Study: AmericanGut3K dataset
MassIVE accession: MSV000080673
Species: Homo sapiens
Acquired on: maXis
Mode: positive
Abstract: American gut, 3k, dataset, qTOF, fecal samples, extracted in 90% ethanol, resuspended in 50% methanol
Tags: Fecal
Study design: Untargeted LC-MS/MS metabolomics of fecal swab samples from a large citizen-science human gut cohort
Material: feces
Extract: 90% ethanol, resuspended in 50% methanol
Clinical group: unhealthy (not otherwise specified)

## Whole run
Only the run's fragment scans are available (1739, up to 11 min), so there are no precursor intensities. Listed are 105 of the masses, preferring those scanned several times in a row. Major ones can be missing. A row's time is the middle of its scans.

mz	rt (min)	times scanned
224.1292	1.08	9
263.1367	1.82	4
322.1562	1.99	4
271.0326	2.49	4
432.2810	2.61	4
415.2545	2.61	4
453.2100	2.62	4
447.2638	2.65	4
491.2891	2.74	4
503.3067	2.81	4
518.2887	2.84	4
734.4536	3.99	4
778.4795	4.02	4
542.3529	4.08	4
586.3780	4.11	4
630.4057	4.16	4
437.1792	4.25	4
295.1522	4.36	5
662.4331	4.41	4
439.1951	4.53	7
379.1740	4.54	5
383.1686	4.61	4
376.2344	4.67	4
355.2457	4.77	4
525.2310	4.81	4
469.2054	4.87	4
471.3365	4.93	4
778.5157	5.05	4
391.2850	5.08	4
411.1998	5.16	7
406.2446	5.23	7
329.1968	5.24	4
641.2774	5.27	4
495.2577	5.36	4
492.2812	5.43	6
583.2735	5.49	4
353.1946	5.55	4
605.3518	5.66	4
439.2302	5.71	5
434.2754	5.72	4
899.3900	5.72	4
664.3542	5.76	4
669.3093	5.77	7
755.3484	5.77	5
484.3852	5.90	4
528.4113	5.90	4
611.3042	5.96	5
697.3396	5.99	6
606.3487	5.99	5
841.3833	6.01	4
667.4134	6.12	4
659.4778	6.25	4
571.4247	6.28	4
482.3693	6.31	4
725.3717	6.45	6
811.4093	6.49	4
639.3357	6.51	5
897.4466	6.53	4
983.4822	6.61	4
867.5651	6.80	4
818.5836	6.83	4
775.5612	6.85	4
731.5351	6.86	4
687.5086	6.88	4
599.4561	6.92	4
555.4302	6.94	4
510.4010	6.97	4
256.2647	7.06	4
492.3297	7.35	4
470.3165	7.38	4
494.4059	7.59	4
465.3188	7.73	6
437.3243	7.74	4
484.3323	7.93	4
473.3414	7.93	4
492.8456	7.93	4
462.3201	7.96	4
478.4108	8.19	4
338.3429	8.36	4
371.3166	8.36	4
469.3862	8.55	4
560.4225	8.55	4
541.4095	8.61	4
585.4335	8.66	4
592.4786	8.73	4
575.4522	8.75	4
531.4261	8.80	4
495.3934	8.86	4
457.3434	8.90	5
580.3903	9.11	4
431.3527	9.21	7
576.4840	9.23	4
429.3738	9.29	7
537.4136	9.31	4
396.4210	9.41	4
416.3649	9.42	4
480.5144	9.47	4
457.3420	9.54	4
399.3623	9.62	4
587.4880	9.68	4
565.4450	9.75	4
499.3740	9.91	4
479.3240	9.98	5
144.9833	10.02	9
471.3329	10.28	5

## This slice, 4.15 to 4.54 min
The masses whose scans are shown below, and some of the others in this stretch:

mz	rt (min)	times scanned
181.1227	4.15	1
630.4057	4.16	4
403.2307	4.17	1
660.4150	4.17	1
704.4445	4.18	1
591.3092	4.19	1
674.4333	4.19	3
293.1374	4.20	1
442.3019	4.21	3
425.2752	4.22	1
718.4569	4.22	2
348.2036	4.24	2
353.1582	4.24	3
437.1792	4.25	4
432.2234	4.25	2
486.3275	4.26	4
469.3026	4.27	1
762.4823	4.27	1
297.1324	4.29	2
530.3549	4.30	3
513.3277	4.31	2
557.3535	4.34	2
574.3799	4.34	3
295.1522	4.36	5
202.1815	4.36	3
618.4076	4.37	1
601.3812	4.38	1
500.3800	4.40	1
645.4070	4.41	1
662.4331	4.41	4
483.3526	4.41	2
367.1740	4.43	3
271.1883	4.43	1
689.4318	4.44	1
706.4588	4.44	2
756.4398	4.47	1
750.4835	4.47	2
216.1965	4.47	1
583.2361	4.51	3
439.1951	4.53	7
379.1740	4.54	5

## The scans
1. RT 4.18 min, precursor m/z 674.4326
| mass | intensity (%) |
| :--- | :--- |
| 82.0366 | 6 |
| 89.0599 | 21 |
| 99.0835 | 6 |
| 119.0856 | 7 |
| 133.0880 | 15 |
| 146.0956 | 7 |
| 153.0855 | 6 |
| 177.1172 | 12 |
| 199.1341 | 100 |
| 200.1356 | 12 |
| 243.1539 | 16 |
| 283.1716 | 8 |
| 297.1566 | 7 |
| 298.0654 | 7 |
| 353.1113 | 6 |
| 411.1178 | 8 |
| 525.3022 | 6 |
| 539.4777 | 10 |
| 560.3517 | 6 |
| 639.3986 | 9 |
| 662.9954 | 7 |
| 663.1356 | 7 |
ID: Ion formula probably C31H64NO14+. This scan alone may not settle the call. (p = 0.80).
Peak assignments:
- 199.1341: C14H17N+•
- 119.0856: C9H11+
- 89.0599: C4H9O2+

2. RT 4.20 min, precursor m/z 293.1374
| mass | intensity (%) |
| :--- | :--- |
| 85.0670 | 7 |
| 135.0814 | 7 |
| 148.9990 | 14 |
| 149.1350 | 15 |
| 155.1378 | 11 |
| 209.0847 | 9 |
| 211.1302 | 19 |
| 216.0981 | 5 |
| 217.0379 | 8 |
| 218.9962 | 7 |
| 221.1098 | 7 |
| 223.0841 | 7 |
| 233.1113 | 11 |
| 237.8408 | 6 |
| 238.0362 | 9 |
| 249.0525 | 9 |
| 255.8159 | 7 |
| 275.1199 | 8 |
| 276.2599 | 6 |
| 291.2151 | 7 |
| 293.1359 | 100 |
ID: Ion formula probably C14H22NaO5+. This scan alone may not settle the call.

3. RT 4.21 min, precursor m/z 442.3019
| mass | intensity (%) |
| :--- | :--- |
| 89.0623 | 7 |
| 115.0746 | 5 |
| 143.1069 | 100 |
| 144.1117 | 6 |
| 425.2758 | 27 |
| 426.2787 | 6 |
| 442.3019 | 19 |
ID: [M+NH4]+ of C20H40O9, probably CCCCCC(=O)OCCOCCOCCOCCOCCOCCOCCO. (p = 0.72). Class: Fatty Acyls.
Peak assignments:
- 442.3019: precursor
- 425.2758: C20H41O9+ (loss of NH3)
- 143.1069: C8H15O2+ (*CCOC(=O)CCCCC)
- 115.0746: C6H11O2+ (*OC(=O)CCCCC)
Structure candidates for C20H40O9 [M+NH4]+, most likely first:
- 0.72 CCCCCC(=O)OCCOCCOCCOCCOCCOCCOCCO
- 0.28 other

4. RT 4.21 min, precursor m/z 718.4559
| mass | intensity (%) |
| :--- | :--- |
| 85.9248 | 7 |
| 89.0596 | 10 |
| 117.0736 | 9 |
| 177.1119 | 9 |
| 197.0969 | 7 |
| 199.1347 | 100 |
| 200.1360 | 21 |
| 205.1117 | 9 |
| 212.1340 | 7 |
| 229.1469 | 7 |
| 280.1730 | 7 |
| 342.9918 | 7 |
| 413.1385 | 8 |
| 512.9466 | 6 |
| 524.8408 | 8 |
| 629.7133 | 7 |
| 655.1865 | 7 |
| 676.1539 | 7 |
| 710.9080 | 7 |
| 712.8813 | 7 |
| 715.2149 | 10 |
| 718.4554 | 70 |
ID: Ion formula probably C33H68NO15+. This scan alone may not settle the call. (p = 0.81).
Peak assignments:
- 718.4554: precursor
- 280.1730: C12H26NO6+
- 199.1347: C14H17N+•
- 197.0969: C14H13O+
- 89.0596: C4H9O2+

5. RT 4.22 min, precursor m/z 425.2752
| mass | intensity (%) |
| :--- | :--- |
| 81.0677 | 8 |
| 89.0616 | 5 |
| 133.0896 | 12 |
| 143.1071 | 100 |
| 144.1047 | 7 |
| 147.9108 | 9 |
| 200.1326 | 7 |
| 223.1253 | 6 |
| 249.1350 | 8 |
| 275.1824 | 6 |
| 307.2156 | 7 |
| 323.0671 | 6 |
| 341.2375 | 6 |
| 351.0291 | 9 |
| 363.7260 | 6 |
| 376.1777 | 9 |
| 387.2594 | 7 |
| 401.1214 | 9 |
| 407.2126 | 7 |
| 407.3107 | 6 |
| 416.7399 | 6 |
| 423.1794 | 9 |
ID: Elutes with scan 3, and together they fit one molecule, C20H40O9, as [M+NH4]+ there and [M+H]+ here. So this ion is probably C20H41O9+.
Peak assignments:
- 143.1071: C8H15O2+
Structure candidates for C20H40O9 [M+H]+, most likely first:
- 0.11 CCCCCC(=O)OCCOCCOCCOCCOCCOCCOCCO
- 0.06 CCOC(=O)CCCCCOCCOCCOCCOCCOCCOCCO
- 0.04 CCCCOCC1(OCCO)COCCOCCOCCOCCOCCOC1
- 0.79 other

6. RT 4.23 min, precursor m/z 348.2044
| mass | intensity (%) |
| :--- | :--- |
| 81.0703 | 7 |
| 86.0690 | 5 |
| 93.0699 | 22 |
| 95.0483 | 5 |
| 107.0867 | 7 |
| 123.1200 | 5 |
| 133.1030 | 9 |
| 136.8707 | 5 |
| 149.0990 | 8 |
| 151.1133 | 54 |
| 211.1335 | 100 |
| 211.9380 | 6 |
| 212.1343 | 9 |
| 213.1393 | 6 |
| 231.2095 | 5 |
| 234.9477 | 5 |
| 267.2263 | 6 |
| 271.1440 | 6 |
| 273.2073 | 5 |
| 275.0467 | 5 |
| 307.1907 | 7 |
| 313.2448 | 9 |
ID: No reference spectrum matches. Formula: undetermined. Low-mass fragments fit 93.0699 C7H9+, 81.0703 C6H9+.

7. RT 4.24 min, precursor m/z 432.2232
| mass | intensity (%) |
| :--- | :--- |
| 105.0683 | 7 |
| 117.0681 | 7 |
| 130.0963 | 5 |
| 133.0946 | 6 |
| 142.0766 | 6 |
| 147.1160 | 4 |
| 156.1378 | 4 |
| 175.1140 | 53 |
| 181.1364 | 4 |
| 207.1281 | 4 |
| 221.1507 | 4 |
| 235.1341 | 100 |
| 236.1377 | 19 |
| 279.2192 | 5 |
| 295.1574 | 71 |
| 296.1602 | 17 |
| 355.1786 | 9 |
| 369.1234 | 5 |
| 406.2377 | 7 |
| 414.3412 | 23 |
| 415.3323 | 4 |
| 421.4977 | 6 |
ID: Ion formula probably C20H34NO9+. This scan alone may not settle the call. (p = 0.82).
Peak assignments:
- 295.1574: C19H21NO2+•
- 235.1341: C17H17N+•
- 156.1378: C9H18NO+
- 147.1160: C11H15+

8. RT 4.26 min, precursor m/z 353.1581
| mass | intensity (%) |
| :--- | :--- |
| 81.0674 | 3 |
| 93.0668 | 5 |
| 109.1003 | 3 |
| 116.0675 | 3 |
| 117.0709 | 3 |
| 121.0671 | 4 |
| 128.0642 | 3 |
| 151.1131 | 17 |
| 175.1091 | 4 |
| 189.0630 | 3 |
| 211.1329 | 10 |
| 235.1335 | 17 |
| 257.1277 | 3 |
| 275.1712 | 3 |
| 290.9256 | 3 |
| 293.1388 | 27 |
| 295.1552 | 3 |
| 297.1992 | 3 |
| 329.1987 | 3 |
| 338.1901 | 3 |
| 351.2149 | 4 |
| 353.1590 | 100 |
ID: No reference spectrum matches. Formula: undetermined. Low-mass fragments fit 109.1003 C8H13+.

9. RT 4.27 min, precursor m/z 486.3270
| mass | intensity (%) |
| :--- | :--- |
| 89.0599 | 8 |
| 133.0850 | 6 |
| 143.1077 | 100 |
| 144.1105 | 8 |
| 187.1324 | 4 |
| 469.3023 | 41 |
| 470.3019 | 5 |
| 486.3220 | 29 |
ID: Ion formula C22H48NO10+; adduct and structure open. Another ion of the same compound would help confirm this.

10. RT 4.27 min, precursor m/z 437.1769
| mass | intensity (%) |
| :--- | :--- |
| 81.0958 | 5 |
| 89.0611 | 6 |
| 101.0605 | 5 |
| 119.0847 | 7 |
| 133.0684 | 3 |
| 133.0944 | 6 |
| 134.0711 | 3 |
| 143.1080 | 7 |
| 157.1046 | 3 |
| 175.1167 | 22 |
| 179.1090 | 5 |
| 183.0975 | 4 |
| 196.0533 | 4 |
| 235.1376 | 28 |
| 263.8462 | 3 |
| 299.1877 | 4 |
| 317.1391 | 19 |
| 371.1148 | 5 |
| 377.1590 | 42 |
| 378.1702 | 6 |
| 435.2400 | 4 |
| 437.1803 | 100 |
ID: Ion formula probably C20H30NaO9+.

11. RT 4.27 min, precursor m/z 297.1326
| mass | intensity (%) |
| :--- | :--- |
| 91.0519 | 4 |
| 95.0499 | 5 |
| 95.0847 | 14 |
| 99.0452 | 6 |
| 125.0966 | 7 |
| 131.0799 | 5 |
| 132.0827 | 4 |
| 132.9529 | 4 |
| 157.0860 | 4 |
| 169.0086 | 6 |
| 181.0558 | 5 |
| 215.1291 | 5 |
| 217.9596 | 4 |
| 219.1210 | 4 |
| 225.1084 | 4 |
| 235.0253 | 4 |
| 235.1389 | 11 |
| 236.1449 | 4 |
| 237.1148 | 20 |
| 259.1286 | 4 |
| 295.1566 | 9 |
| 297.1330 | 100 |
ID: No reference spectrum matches. Formula: undetermined. Low-mass fragments fit 157.0860 C8H13O3+, 125.0966 C8H13O+, 95.0847 C7H11+, 95.0499 C6H7O+.

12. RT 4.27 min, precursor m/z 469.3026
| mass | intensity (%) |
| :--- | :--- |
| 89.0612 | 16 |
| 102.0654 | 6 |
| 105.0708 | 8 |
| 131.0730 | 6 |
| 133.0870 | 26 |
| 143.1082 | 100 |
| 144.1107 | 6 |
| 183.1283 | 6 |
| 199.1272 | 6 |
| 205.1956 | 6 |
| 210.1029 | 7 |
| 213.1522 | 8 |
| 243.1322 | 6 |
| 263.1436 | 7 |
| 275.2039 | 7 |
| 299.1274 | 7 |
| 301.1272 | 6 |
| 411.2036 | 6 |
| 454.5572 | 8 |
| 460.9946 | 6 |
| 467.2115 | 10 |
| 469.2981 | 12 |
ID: Ion formula probably C22H45O10+. This scan alone may not settle the call. Some main peaks are unassigned, so the spectrum may be mixed.

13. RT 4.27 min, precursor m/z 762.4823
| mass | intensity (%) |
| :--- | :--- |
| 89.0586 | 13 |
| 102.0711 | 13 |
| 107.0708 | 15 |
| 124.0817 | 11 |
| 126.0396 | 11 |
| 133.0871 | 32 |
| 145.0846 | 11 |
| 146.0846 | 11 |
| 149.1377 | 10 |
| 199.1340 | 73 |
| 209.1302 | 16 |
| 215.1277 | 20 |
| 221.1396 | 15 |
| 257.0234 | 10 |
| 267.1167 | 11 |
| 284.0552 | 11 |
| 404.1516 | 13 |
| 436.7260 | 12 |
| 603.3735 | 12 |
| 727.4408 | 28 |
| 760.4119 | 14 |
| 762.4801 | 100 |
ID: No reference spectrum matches. Formula: undetermined. Neutral losses: H2O + NH3 to 727.4408. Low-mass fragments fit 107.0708 C4H11O3+, 89.0586 C4H9O2+.

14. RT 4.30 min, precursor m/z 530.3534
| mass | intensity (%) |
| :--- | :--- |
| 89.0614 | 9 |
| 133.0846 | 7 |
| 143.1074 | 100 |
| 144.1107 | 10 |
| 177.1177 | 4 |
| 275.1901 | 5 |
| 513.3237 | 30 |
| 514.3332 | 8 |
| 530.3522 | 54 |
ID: Ion formula C24H52NO11+; adduct and structure open. This scan alone may not settle the call.

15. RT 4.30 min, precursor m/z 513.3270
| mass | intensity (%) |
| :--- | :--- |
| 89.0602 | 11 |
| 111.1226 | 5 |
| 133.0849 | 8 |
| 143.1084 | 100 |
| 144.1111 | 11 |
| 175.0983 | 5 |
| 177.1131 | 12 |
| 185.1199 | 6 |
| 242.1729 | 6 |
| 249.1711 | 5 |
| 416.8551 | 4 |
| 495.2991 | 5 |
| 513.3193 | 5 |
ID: Ion formula probably C24H49O11+. Some main peaks are unassigned, so the spectrum may be mixed.

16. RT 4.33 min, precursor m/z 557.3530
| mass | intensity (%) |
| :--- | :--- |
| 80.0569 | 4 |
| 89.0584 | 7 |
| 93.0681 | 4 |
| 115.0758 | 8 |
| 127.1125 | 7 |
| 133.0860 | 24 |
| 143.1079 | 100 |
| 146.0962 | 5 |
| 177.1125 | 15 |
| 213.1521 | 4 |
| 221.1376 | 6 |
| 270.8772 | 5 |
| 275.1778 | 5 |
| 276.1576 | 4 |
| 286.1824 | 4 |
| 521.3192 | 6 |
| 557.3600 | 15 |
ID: Ion formula probably C26H53O12+. This scan alone may not settle the call.

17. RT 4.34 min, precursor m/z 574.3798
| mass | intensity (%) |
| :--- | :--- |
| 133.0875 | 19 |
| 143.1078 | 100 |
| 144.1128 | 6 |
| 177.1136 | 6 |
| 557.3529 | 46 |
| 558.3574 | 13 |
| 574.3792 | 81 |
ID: Ion formula C26H56NO12+; adduct and structure open. This scan alone may not settle the call.

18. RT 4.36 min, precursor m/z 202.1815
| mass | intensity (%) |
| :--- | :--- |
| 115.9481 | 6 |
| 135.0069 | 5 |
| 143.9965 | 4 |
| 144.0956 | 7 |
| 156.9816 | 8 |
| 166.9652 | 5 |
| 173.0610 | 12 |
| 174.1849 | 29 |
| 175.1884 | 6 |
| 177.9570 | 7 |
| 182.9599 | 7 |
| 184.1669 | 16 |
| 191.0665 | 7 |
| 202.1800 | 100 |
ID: Ion formula C11H24NO2+; adduct and structure open. This scan alone may not settle the call.

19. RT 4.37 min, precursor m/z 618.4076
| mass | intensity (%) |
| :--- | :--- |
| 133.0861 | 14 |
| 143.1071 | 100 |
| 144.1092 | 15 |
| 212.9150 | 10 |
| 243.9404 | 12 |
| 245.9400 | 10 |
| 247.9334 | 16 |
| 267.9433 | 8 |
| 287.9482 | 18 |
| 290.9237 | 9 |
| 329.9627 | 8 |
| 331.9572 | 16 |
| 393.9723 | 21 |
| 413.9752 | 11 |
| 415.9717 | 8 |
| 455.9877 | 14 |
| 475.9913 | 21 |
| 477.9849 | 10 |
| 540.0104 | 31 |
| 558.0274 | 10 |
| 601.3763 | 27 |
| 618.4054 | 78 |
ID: C28H60NO13+; most likely C28H56O13 as [M+NH4]+. No structure assigned.

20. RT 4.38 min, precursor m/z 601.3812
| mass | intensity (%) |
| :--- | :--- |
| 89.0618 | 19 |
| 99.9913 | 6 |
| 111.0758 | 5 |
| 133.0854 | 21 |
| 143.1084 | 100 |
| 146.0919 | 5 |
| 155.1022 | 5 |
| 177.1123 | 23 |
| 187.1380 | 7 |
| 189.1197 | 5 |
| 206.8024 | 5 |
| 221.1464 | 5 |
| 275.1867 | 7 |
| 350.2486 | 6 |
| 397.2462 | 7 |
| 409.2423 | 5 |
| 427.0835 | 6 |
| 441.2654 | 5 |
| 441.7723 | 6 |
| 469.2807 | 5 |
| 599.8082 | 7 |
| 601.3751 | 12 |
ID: Appears at about the same time as scan 19, and the two masses fit one molecule, C28H56O13, as [M+NH4]+ there and [M+H]+ here. So this ion is probably C28H57O13+.

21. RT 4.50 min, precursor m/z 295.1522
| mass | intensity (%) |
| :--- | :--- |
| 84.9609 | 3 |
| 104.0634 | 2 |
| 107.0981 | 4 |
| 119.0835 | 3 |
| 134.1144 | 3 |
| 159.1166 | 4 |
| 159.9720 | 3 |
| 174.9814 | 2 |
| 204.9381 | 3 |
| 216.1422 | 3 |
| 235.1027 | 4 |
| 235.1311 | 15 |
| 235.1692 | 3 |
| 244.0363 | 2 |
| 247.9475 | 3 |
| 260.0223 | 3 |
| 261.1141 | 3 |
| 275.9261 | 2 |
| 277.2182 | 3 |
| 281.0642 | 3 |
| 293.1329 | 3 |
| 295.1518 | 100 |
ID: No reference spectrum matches. Formula: undetermined. Neutral losses: C2H4O2 to 235.1311. Low-mass fragments fit 159.1166 C12H15+.

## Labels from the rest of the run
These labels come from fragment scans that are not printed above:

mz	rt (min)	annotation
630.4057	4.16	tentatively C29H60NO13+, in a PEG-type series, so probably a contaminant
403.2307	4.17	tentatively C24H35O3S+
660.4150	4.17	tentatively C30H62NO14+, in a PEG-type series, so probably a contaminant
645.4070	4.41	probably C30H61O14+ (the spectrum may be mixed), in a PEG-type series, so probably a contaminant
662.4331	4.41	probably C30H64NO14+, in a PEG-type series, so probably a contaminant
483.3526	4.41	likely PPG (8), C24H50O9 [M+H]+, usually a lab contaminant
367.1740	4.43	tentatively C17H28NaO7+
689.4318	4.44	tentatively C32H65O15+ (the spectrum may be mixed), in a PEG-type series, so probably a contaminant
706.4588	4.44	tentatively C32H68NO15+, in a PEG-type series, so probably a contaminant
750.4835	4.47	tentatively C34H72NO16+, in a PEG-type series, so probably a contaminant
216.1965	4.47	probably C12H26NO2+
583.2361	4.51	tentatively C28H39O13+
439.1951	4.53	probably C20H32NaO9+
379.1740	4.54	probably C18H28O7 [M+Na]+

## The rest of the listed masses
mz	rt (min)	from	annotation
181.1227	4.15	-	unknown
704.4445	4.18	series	likely a PEG-type polymer or detergent, in a series 44.026 Da apart in neutral mass
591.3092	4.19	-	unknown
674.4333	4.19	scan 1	tentatively C31H64NO14+, in a PEG-type series, so probably a contaminant
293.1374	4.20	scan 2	tentatively C14H22NaO5+
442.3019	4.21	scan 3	likely CCCCCC(=O)OCCOCCOCCOCCOCCOCCOCCO, C20H40O9 [M+NH4]+, usually a lab contaminant
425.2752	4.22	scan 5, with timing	probably [M+H]+ of the molecule that gives 442.3019 (likely CCCCCC(=O)OCCOCCOCCOCCOCCOCCOCCO), usually a lab contaminant
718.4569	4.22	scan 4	tentatively C33H68NO15+, in a PEG-type series, so probably a contaminant
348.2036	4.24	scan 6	unknown
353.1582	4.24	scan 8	unknown
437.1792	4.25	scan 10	tentatively C20H30NaO9+
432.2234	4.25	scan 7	tentatively C20H34NO9+
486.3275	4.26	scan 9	probably C22H48NO10+, in a PEG-type series, so probably a contaminant
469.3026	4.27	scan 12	tentatively C22H45O10+ (the spectrum may be mixed), in a PEG-type series, so probably a contaminant
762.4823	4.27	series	likely a PEG-type polymer or detergent, in a series 44.026 Da apart in neutral mass
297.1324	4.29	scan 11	unknown
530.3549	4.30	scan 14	probably C24H52NO11+, in a PEG-type series, so probably a contaminant
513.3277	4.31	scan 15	tentatively C24H49O11+ (the spectrum may be mixed), in a PEG-type series, so probably a contaminant
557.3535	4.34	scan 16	tentatively C26H53O12+, in a PEG-type series, so probably a contaminant
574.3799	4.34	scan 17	probably C26H56NO12+, in a PEG-type series, so probably a contaminant
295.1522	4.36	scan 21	unknown
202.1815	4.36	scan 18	probably C11H24NO2+
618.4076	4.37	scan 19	probably C28H56O13 [M+NH4]+, in a PEG-type series, so probably a contaminant
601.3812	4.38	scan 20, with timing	probably [M+H]+ of the molecule that gives 618.4076 (C28H56O13), in a PEG-type series, so probably a contaminant
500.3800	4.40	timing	probably [M+NH4]+ of the molecule that gives 483.3526 (likely PPG (8)), usually a lab contaminant
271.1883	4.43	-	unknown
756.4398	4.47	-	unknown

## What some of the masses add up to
- At 4.21 min, 2 masses probably come from one molecule, likely CCCCCC(=O)OCCOCCOCCOCCOCCOCCOCCO (C20H40O9), usually a lab contaminant: 442.3019 [M+NH4]+ and 425.2752 [M+H]+.
- At 4.37 min, 2 masses probably come from one molecule, C28H56O13, in a PEG-type series, so probably a contaminant: 618.4076 [M+NH4]+ and 601.3812 [M+H]+.
- At 4.41 min, 2 masses probably come from one molecule, likely PPG (8) (C24H50O9), usually a lab contaminant: 483.3526 [M+H]+ and 500.3800 [M+NH4]+.